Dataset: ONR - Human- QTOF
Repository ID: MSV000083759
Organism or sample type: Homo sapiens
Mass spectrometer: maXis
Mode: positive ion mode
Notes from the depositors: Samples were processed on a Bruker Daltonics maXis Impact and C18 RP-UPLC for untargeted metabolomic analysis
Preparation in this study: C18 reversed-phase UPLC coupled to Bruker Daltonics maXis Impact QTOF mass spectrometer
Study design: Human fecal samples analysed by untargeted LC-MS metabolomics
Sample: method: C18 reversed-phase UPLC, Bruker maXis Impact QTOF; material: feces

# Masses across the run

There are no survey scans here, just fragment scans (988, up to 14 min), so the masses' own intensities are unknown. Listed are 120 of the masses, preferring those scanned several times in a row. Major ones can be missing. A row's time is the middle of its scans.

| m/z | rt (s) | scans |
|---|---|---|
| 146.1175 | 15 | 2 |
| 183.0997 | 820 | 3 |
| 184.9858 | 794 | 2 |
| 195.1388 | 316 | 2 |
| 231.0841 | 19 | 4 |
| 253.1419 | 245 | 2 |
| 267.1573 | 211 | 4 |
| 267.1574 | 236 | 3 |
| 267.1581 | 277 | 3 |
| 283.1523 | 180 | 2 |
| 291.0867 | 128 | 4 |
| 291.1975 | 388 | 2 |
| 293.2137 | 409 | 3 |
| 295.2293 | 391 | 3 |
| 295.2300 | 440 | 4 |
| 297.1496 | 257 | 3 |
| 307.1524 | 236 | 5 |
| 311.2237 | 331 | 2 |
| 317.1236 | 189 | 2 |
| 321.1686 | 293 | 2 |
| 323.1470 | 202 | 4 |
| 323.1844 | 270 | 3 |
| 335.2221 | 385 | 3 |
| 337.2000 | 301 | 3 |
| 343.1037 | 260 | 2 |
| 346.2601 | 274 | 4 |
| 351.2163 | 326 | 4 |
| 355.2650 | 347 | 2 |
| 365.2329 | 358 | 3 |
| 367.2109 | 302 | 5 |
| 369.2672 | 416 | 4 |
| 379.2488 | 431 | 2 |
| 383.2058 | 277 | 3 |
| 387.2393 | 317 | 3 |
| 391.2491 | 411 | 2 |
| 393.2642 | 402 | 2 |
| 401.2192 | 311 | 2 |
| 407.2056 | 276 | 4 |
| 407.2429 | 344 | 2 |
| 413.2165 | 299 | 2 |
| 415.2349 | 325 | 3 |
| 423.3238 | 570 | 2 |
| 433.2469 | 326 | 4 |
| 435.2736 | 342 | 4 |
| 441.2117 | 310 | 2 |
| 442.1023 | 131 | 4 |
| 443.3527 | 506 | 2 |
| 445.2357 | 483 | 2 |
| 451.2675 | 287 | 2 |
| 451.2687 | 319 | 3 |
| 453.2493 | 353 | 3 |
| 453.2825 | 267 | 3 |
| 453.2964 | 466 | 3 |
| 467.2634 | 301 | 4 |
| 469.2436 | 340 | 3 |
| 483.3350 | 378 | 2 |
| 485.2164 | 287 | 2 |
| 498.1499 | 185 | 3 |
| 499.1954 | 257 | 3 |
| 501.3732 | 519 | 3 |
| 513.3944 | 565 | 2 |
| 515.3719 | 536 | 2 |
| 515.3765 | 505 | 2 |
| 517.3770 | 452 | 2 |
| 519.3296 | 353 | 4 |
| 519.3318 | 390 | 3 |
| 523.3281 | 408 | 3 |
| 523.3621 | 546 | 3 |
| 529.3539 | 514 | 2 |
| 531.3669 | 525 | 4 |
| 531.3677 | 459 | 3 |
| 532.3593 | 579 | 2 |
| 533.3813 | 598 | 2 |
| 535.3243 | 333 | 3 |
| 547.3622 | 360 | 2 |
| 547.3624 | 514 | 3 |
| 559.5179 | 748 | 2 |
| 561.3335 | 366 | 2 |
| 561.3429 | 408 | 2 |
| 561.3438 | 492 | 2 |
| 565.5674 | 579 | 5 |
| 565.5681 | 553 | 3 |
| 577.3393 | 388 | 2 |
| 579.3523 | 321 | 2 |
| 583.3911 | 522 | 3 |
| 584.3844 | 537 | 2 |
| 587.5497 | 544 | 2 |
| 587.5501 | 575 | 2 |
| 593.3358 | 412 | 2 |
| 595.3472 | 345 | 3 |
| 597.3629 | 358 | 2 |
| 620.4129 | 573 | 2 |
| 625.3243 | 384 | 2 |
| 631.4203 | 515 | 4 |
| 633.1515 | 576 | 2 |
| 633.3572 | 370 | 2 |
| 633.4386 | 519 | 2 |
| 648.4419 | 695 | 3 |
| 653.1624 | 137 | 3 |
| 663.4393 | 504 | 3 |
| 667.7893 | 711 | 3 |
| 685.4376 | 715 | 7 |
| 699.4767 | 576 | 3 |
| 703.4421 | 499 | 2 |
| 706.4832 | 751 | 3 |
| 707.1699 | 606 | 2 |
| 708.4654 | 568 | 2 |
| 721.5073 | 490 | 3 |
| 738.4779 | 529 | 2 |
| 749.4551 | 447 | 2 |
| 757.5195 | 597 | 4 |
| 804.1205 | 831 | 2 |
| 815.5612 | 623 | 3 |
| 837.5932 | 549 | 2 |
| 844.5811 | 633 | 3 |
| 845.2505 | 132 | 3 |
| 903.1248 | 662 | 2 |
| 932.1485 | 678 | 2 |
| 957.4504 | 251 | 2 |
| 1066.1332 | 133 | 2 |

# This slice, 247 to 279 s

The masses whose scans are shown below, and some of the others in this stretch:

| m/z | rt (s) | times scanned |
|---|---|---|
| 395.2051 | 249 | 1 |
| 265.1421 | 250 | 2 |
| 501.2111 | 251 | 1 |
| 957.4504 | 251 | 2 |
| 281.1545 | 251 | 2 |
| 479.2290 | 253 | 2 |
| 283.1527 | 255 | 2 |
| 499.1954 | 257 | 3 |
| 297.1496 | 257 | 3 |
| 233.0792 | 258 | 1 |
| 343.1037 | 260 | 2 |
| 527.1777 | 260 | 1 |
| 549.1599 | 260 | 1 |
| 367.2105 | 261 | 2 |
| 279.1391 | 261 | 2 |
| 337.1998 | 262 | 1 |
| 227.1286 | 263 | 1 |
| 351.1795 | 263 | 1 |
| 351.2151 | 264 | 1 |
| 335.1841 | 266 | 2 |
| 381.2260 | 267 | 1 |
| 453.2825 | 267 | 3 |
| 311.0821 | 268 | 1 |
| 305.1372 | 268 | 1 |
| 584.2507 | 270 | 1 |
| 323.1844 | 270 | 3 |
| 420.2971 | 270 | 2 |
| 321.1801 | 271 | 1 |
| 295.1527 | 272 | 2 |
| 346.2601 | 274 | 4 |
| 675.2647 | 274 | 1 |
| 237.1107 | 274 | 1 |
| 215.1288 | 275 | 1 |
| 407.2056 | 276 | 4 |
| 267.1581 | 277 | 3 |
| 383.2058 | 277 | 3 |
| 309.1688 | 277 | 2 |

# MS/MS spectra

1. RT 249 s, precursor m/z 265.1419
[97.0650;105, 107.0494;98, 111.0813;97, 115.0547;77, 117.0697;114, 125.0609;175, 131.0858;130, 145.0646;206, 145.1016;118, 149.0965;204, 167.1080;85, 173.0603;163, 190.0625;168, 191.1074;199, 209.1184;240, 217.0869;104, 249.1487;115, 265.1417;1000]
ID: C13H22NaO4+; most likely C13H22O4 as [M+Na]+. No structure assigned. This scan alone may not settle the call.
Peak assignments:
- 265.1417 = precursor
- 167.1080 = C10H15O2+ (loss of C3H7NaO2)
- 125.0609 = C7H9O2+ (loss of C6H13NaO2)
- 115.0547 = C9H7+
- 111.0813 = C7H11O+ (loss of C6H11NaO3)
- 107.0494 = C7H7O+
- 97.0650 = C6H9O+ (loss of C7H13NaO3)

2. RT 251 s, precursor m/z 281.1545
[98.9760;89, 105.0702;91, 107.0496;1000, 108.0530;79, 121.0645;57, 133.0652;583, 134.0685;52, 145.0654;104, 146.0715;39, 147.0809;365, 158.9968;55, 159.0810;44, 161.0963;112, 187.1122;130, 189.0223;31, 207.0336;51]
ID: Ion formula probably C19H21O2+.
Peak assignments:
- 187.1122 = C13H15O+ (loss of C6H6O)
- 161.0963 = C11H13O+ (loss of C8H8O)
- 159.0810 = C11H11O+ (loss of C8H10O)
- 147.0809 = C10H11O+ (loss of C9H10O)
- 145.0654 = C10H9O+ (loss of C9H12O)
- 133.0652 = C9H9O+ (loss of C10H12O)
- 121.0645 = C8H9O+ (loss of C11H12O)
- 107.0496 = C7H7O+ (loss of C12H14O)
- 105.0702 = C8H9+ (loss of C11H12O2)

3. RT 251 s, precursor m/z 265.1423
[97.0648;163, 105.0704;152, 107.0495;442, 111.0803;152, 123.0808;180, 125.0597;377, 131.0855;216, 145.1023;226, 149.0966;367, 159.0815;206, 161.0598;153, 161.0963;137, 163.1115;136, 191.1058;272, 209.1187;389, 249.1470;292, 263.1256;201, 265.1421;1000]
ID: C13H22NaO4+; most likely C13H22O4 as [M+Na]+. No structure assigned. This scan alone may not settle the call.
Peak assignments:
- 265.1421 = precursor
- 159.0815 = C11H11O+
- 149.0966 = C10H13O+
- 145.1023 = C11H13+
- 123.0808 = C8H11O+ (loss of C5H11NaO3)
- 107.0495 = C7H7O+
- 105.0704 = C8H9+

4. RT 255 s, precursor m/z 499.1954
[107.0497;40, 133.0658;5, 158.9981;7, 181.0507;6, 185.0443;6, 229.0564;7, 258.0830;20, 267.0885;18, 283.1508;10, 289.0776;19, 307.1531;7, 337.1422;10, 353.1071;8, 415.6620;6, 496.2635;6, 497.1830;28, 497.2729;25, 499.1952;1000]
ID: Ion formula probably C25H32NaO9+. This ion alone may not settle the call.

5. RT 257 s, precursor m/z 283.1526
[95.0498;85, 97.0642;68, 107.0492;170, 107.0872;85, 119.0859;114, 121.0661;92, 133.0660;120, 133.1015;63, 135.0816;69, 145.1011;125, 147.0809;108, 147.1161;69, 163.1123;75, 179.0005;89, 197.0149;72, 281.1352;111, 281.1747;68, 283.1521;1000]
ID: By mass alone: 107.0872 C8H11+. Candidate ion formulas, none certain: C15H23O5+ 0.09.

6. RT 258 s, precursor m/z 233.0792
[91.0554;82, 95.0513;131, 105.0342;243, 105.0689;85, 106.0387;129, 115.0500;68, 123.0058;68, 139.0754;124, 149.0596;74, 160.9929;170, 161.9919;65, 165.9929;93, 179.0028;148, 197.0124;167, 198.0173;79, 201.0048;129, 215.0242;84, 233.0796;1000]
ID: Ion formula probably C11H14NaO4+.

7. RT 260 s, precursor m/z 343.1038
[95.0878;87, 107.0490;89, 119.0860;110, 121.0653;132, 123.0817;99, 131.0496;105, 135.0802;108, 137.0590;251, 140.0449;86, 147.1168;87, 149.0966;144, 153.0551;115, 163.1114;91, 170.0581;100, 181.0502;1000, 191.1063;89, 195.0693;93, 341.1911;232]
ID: C15H19O9+; most likely C15H18O9 as [M+H]+. No structure assigned. This scan alone may not settle the call.
Peak assignments:
- 191.1063 = C12H15O2+ (loss of C3H4O7)
- 181.0502 = C9H9O4+ (loss of C6H10O5)
- 163.1114 = C11H15O+ (loss of C4H4O8)
- 153.0551 = C8H9O3+ (loss of C7H10O6)
- 149.0966 = C10H13O+ (loss of C5H6O8)
- 147.1168 = C11H15+ (loss of C4H4O9)
- 137.0590 = C8H9O2+
- 135.0802 = C9H11O+
- 131.0496 = C9H7O+
- 123.0817 = C8H11O+
- 121.0653 = C8H9O+
- 119.0860 = C9H11+
- 107.0490 = C7H7O+
- 95.0878 = C7H11+

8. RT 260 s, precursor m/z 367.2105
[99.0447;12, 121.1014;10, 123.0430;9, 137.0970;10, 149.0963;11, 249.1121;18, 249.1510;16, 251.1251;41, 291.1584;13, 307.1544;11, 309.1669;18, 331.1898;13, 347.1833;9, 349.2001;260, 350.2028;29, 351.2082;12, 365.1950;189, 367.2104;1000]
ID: Ion formula probably C18H32NaO6+.
Peak assignments:
- 367.2104 = precursor
- 349.2001 = C18H30NaO5+ (loss of H2O)
- 309.1669 = C15H26NaO5+ (loss of C3H6O)
- 307.1544 = C15H24NaO5+ (loss of C3H8O)
- 251.1251 = C12H20NaO4+ (loss of C6H12O2)
- 249.1510 = C15H21O3+
- 249.1121 = C12H18NaO4+ (loss of C6H14O2)
- 99.0447 = C5H7O2+
Ranked candidates for C18H32O6 [M+Na]+:
- 0.06 delta14-9-PhytoF, CCC(O)C=CC(O)C1CC(O)C(CCCCCCCC(=O)O)O1
- 0.04 delta10-13-PhytoF, CCC1OC(C(O)C=CC(O)CCCCCCCC(=O)O)CC1O
- 0.90 something else

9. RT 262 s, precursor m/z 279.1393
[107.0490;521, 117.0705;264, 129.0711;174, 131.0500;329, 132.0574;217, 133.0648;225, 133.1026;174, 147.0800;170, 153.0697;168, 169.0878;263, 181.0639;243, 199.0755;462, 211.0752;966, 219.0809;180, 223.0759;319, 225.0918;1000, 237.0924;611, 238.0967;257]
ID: C19H19O2+; most likely C19H18O2 as [M+H]+. No structure assigned.
Peak assignments:
- 237.0924 = C16H13O2+ (loss of C3H6)
- 225.0918 = C15H13O2+ (loss of C4H6)
- 223.0759 = C15H11O2+ (loss of C4H8)
- 219.0809 = C16H11O+ (loss of C3H8O)
- 211.0752 = C14H11O2+ (loss of C5H8)
- 199.0755 = C13H11O2+ (loss of C6H8)
- 181.0639 = C13H9O+ (loss of C6H10O)
- 153.0697 = C12H9+ (loss of C7H10O2)
- 147.0800 = C10H11O+ (loss of C9H8O)
- 133.1026 = C10H13+ (loss of C9H6O2)
- 133.0648 = C9H9O+ (loss of C10H10O)
- 131.0500 = C9H7O+ (loss of C10H12O)
- 129.0711 = C10H9+ (loss of C9H10O2)
- 117.0705 = C9H9+ (loss of C10H10O2)
- 107.0490 = C7H7O+ (loss of C12H12O)
Ranked candidates:
- 0.25 Oc1ccc2cc1Oc1ccc(cc1)CCC=CC=CC2 as [M+H]+
- 0.04 Oc1ccc2cc1Oc1ccc(cc1)CCC=CC(O)CC2 as [M+H-H2O]+
- 0.71 something else

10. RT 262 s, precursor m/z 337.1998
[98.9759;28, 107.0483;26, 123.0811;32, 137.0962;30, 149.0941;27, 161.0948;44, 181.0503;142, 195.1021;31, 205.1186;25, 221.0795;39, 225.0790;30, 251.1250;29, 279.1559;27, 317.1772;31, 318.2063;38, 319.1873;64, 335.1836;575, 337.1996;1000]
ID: Neutral losses: H2O to 319.1873. Candidate ion formulas, none certain: C14H29N2O7+ 0.24; C17H30NaO5+ 0.09.

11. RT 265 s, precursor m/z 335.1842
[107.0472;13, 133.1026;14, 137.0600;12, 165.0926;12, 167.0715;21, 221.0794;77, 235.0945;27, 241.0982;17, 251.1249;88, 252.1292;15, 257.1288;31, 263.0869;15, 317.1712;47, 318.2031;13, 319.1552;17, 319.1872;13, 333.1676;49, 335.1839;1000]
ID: Ion formula probably C17H28NaO5+. This scan alone may not settle the call.
Peak assignments:
- 335.1839 = precursor
- 319.1552 = C16H24NaO5+ (loss of CH4)
- 317.1712 = C17H26NaO4+ (loss of H2O)
- 251.1249 = C12H20NaO4+ (loss of C5H8O)
- 235.0945 = C11H16NaO4+ (loss of C6H12O)
- 221.0794 = C10H14NaO4+ (loss of C7H14O)
- 167.0715 = C9H11O3+ (loss of C8H17NaO2)
- 165.0926 = C10H13O2+ (loss of C7H15NaO3)
- 133.1026 = C10H13+
- 107.0472 = C5H8NaO+
Ranked candidates for C17H28O5 [M+Na]+:
- 0.25 Arteether, CCOC1OC2OC3(C)CCC4C(C)CCC(C1C)C24OO3
- 0.75 something else

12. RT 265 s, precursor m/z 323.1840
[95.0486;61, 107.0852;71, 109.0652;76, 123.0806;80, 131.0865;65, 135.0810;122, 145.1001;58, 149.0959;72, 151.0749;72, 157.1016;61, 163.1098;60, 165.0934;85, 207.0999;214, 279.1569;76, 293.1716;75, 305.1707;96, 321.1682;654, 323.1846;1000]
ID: Neutral losses: CH2O to 293.1716. Candidate ion formulas, none certain: C16H28NaO5+ 0.35; C13H27N2O7+ 0.16.

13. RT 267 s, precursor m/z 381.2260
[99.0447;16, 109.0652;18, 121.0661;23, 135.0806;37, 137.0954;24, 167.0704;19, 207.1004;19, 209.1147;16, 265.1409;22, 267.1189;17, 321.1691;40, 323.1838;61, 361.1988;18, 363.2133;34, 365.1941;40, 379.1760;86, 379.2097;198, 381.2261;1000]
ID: Neutral losses: H2O to 363.2133.

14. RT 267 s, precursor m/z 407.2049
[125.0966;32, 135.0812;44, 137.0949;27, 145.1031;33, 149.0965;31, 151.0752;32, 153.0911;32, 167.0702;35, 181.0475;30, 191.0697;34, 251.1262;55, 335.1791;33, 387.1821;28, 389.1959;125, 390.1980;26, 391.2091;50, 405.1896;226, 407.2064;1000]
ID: Ion formula probably C20H32NaO7+. This scan alone may not settle the call.
Peak assignments:
- 407.2064 = precursor
- 389.1959 = C20H30NaO6+ (loss of H2O)
- 251.1262 = C12H20NaO4+ (loss of C8H12O3)
- 181.0475 = C7H10NaO4+
- 145.1031 = C11H13+
- 137.0949 = C7H14NaO+
- 135.0812 = C9H11O+
- 125.0966 = C8H13O+

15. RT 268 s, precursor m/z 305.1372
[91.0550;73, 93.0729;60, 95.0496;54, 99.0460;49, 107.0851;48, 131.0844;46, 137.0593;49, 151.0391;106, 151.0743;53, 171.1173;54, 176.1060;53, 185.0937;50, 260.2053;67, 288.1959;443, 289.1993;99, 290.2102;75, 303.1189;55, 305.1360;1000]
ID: Ion formula probably C15H22NaO5+. This scan alone may not settle the call.

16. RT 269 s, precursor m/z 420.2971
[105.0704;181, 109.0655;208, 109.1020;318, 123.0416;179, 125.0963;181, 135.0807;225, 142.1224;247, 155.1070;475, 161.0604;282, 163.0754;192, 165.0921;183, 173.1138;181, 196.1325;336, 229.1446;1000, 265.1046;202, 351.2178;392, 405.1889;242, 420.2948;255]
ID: Candidate ion formulas, none certain: C21H42NO7+ 0.36.

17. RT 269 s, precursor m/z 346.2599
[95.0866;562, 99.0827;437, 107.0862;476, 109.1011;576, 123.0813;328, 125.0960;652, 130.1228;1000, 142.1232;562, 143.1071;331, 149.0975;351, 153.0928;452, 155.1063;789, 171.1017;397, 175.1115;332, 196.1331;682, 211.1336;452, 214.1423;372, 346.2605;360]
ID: Ion formula probably C18H36NO5+. This scan alone may not settle the call.
Peak assignments:
- 346.2605 = precursor
- 175.1115 = C12H15O+
- 171.1017 = C9H15O3+ (loss of C9H21NO2)
- 155.1063 = C9H15O2+ (loss of C9H21NO3)
- 153.0928 = C9H13O2+
- 149.0975 = C10H13O+
- 143.1071 = C8H15O2+
- 142.1232 = C8H16NO+
- 130.1228 = C7H16NO+
- 125.0960 = C8H13O+
- 123.0813 = C8H11O+
- 109.1011 = C8H13+
- 107.0862 = C8H11+
- 99.0827 = C6H11O+
- 95.0866 = C7H11+

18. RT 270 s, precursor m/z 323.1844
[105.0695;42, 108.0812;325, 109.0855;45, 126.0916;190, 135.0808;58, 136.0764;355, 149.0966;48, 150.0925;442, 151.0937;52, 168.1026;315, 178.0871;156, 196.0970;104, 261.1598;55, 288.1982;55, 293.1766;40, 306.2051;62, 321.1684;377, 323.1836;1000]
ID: Ion formula probably C18H27O5+. The call may need more than this one scan. Much of the strong signal is not assigned to this ion.

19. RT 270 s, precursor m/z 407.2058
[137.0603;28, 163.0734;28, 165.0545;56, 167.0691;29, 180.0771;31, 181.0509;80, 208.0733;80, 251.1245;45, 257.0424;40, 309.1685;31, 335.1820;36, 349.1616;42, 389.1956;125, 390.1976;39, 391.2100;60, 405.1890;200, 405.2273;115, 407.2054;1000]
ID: Ion formula probably C20H32NaO7+.
Peak assignments:
- 407.2054 = precursor
- 389.1956 = C20H30NaO6+ (loss of H2O)
- 349.1616 = C17H26NaO6+ (loss of C3H6O)
- 335.1820 = C17H28NaO5+ (loss of C3H4O2)
- 251.1245 = C12H20NaO4+ (loss of C8H12O3)
- 181.0509 = C9H9O4+
- 167.0691 = C7H12NaO3+
- 163.0734 = C8H12NaO2+
- 137.0603 = C8H9O2+

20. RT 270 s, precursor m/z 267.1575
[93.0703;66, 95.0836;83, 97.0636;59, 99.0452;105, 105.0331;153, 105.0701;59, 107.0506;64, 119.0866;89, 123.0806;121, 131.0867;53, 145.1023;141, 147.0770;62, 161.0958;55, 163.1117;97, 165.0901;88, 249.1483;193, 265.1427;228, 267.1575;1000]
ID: Ion formula probably C15H23O4+. This scan alone may not settle the call.
Peak assignments:
- 249.1483 = C15H21O3+ (loss of H2O)
- 163.1117 = C11H15O+ (loss of C4H8O3)
- 161.0958 = C11H13O+ (loss of C4H10O3)
- 145.1023 = C11H13+ (loss of C4H10O4)
- 131.0867 = C10H11+ (loss of C5H12O4)
- 123.0806 = C8H11O+ (loss of C7H12O3)
- 119.0866 = C9H11+ (loss of C6H12O4)
- 107.0506 = C7H7O+ (loss of C8H16O3)
- 105.0701 = C8H9+ (loss of C7H14O4)
- 105.0331 = C7H5O+ (loss of C8H18O3)
- 99.0452 = C5H7O2+ (loss of C10H16O2)
- 97.0636 = C6H9O+ (loss of C9H14O3)
- 93.0703 = C7H9+ (loss of C8H14O4)
Ranked candidates:
- 0.26 Dihydroartemisinin, CC1CCC2C(C)C(O)OC3OC4(C)CCC1C32OO4 as [M+H-H2O]+
- 0.09 CC1=COC2OC3(C)CCC4C(C)CCC1C24OO3 as [M+H]+
- 0.65 something else

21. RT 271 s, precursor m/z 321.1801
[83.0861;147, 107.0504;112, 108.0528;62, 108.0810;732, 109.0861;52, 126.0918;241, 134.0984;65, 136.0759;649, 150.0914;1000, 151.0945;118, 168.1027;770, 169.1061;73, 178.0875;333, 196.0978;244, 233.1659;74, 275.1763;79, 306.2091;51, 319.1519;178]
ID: C17H25N2O4+; most likely C17H24N2O4 as [M+H]+. No structure assigned.
Peak assignments:
- 275.1763 = C16H23N2O2+ (loss of CH2O2)
- 233.1659 = C14H21N2O+ (loss of C3H4O3)
- 196.0978 = C10H14NO3+ (loss of C7H11NO)
- 178.0875 = C10H12NO2+ (loss of C7H13NO2)
- 168.1027 = C9H14NO2+ (loss of C8H11NO2)
- 150.0914 = C9H12NO+ (loss of C8H13NO3)
- 136.0759 = C8H10NO+ (loss of C9H15NO3)
- 134.0984 = C9H12N+ (loss of C8H13NO4)
- 126.0918 = C7H12NO+ (loss of C10H13NO3)
- 108.0810 = C7H10N+
- 107.0504 = C7H7O+
- 83.0861 = C6H11+

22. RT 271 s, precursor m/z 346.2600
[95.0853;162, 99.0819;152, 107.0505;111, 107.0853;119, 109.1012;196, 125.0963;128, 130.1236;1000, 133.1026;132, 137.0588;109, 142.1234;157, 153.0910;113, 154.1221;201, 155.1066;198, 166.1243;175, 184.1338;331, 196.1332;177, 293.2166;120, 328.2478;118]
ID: C18H36NO5+; most likely C18H35NO5 as [M+H]+. No structure assigned. This scan alone may not settle the call.
Peak assignments:
- 328.2478 = C18H34NO4+ (loss of H2O)
- 293.2166 = C18H29O3+ (loss of 2 H2O + NH3)
- 184.1338 = C10H18NO2+ (loss of C8H18O3)
- 166.1243 = C10H16NO+
- 155.1066 = C9H15O2+ (loss of C9H21NO3)
- 154.1221 = C9H16NO+ (loss of C9H20O4)
- 153.0910 = C9H13O2+
- 142.1234 = C8H16NO+
- 137.0588 = C8H9O2+
- 133.1026 = C10H13+
- 130.1236 = C7H16NO+
- 125.0963 = C8H13O+
- 109.1012 = C8H13+
- 107.0853 = C8H11+
- 107.0505 = C7H7O+
- 99.0819 = C6H11O+
- 95.0853 = C7H11+

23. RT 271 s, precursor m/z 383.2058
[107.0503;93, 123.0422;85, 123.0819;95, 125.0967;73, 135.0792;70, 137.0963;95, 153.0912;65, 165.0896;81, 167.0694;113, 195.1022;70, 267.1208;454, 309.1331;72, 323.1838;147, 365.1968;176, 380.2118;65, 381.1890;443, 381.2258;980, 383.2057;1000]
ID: Ion formula probably C18H32NaO7+. This scan alone may not settle the call.

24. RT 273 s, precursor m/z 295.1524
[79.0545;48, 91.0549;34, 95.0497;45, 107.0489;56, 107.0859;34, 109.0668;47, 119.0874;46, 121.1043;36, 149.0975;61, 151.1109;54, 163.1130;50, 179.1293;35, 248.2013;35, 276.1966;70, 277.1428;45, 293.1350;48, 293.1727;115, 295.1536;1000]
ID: Neutral losses: H2O to 277.1428.

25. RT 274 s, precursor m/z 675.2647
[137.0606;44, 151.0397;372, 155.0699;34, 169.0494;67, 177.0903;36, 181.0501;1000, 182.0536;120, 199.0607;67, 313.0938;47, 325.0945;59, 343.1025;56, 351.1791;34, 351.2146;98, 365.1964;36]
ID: [M+H]+ of C34H42O14; a weak lead is COc1cc(CC(CO)C(CO)Cc2ccc(OC3OC(COC(=O)c4ccc(O)c(OC)c4)C(O)C(O)C3O)c(OC)c2)ccc1O or something close to it.
Peak assignments:
- 351.2146 = C27H27+
- 325.0945 = C15H17O8+
- 313.0938 = C14H17O8+
- 199.0607 = C9H11O5+
- 181.0501 = C9H9O4+
- 169.0494 = C8H9O4+
- 151.0397 = C8H7O3+
- 137.0606 = C8H9O2+

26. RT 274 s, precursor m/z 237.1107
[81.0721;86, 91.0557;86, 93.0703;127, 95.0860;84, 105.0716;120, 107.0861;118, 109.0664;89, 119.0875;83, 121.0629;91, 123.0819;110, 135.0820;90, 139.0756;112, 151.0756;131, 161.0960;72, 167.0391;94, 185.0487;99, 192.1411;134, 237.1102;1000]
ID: C11H18NaO4+; most likely C11H18O4 as [M+Na]+. No structure assigned. This ion alone may not settle the call.
Peak assignments:
- 237.1102 = precursor
- 135.0820 = C9H11O+
- 123.0819 = C8H11O+ (loss of C3H7NaO3)
- 121.0629 = C6H10NaO+ (loss of C5H8O3)
- 119.0875 = C9H11+
- 109.0664 = C7H9O+ (loss of C4H9NaO3)
- 107.0861 = C8H11+ (loss of C3H7NaO4)
- 105.0716 = C8H9+
- 95.0860 = C7H11+ (loss of C4H7NaO4)
- 93.0703 = C7H9+ (loss of C4H9NaO4)
- 91.0557 = C7H7+
- 81.0721 = C6H9+ (loss of C5H9NaO4)

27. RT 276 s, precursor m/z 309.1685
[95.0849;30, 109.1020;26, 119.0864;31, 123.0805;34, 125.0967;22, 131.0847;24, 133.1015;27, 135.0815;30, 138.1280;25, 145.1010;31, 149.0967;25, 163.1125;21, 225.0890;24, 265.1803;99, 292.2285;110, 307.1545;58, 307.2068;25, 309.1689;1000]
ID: Neutral losses: CO2 to 265.1803, C6H10O4 to 163.1125.

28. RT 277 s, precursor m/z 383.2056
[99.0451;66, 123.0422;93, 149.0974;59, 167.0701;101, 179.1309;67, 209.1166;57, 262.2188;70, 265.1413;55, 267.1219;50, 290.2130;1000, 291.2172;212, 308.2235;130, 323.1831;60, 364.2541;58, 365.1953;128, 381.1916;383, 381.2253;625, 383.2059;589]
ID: Ion formula probably C18H32NaO7+. This scan alone may not settle the call.
Peak assignments:
- 383.2059 = precursor
- 365.1953 = C18H30NaO6+ (loss of H2O)
- 323.1831 = C16H28NaO5+ (loss of C2H4O2)
- 267.1219 = C12H20NaO5+ (loss of C6H12O2)
- 265.1413 = C13H22NaO4+ (loss of C5H10O3)
- 179.1309 = C8H19O4+
- 149.0974 = C10H13O+
- 123.0422 = C5H8NaO2+
- 99.0451 = C5H7O2+

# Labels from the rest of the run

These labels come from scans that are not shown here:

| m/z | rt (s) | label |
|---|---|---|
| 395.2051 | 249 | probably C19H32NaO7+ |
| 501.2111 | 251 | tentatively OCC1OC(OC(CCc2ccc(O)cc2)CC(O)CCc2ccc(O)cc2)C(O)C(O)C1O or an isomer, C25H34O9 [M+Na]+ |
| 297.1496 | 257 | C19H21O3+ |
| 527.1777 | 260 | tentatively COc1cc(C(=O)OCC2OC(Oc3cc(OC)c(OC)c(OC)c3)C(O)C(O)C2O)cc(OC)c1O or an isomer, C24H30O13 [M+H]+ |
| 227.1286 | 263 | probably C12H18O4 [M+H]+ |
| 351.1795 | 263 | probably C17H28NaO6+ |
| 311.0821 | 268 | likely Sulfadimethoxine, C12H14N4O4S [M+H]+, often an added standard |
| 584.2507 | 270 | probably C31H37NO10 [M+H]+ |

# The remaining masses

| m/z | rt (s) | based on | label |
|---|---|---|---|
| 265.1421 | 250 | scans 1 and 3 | probably C13H22O4 [M+Na]+ |
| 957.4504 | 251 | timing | probably [2M+H]+ of the molecule that gives 501.2111 (C25H34O9) |
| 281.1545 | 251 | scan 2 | tentatively C19H21O2+ |
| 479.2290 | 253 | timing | probably [M+H]+ of the molecule that gives 501.2111 (C25H34O9) |
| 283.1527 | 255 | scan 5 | unknown |
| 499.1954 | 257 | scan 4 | tentatively C25H32NaO9+ |
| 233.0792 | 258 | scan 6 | tentatively C11H14NaO4+ |
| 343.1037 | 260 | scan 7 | probably C15H18O9 [M+H]+ |
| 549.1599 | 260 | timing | probably [M+Na]+ of the molecule that gives 527.1777 (C24H30O13) |
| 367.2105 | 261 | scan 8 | tentatively C18H32NaO6+ |
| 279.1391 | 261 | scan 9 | probably C19H18O2 [M+H]+ |
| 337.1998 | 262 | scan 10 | unknown |
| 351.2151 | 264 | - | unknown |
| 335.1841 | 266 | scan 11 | tentatively C17H28NaO5+ |
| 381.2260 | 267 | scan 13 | unknown |
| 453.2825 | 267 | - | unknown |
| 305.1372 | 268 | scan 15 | tentatively C15H22NaO5+ |
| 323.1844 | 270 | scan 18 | tentatively C18H27O5+ (the spectrum may be mixed) |
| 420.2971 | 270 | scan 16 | unknown |
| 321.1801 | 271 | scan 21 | probably C17H24N2O4 [M+H]+ |
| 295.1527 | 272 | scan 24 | unknown |
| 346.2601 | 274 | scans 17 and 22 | probably C18H35NO5 [M+H]+ |
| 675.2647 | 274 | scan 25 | tentatively COc1cc(CC(CO)C(CO)Cc2ccc(OC3OC(COC(=O)c4ccc(O)c(OC)c4)C(O)C(O)C3O)c(OC)c2)ccc1O or an isomer, C34H42O14 [M+H]+ |
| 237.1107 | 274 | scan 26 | probably C11H18O4 [M+Na]+ |
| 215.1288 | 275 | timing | probably [M+H]+ of the molecule that gives 237.1107 (C11H18O4) |
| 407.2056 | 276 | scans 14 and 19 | tentatively C20H32NaO7+ |
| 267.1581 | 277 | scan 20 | tentatively C15H23O4+ |
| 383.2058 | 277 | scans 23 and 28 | tentatively C18H32NaO7+ |
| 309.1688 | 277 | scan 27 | unknown |

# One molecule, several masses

- At 251 s, 3 masses probably come from one molecule, tentatively OCC1OC(OC(CCc2ccc(O)cc2)CC(O)CCc2ccc(O)cc2)C(O)C(O)C1O or an isomer (C25H34O9): 501.2111 [M+Na]+, 479.2290 [M+H]+ and 957.4504 [2M+H]+.
- At 260 s, 2 masses probably come from one molecule, tentatively COc1cc(C(=O)OCC2OC(Oc3cc(OC)c(OC)c(OC)c3)C(O)C(O)C2O)cc(OC)c1O or an isomer (C24H30O13): 527.1777 [M+H]+ and 549.1599 [M+Na]+.
- At 274 s, 2 masses probably come from one molecule, C11H18O4: 237.1107 [M+Na]+ and 215.1288 [M+H]+.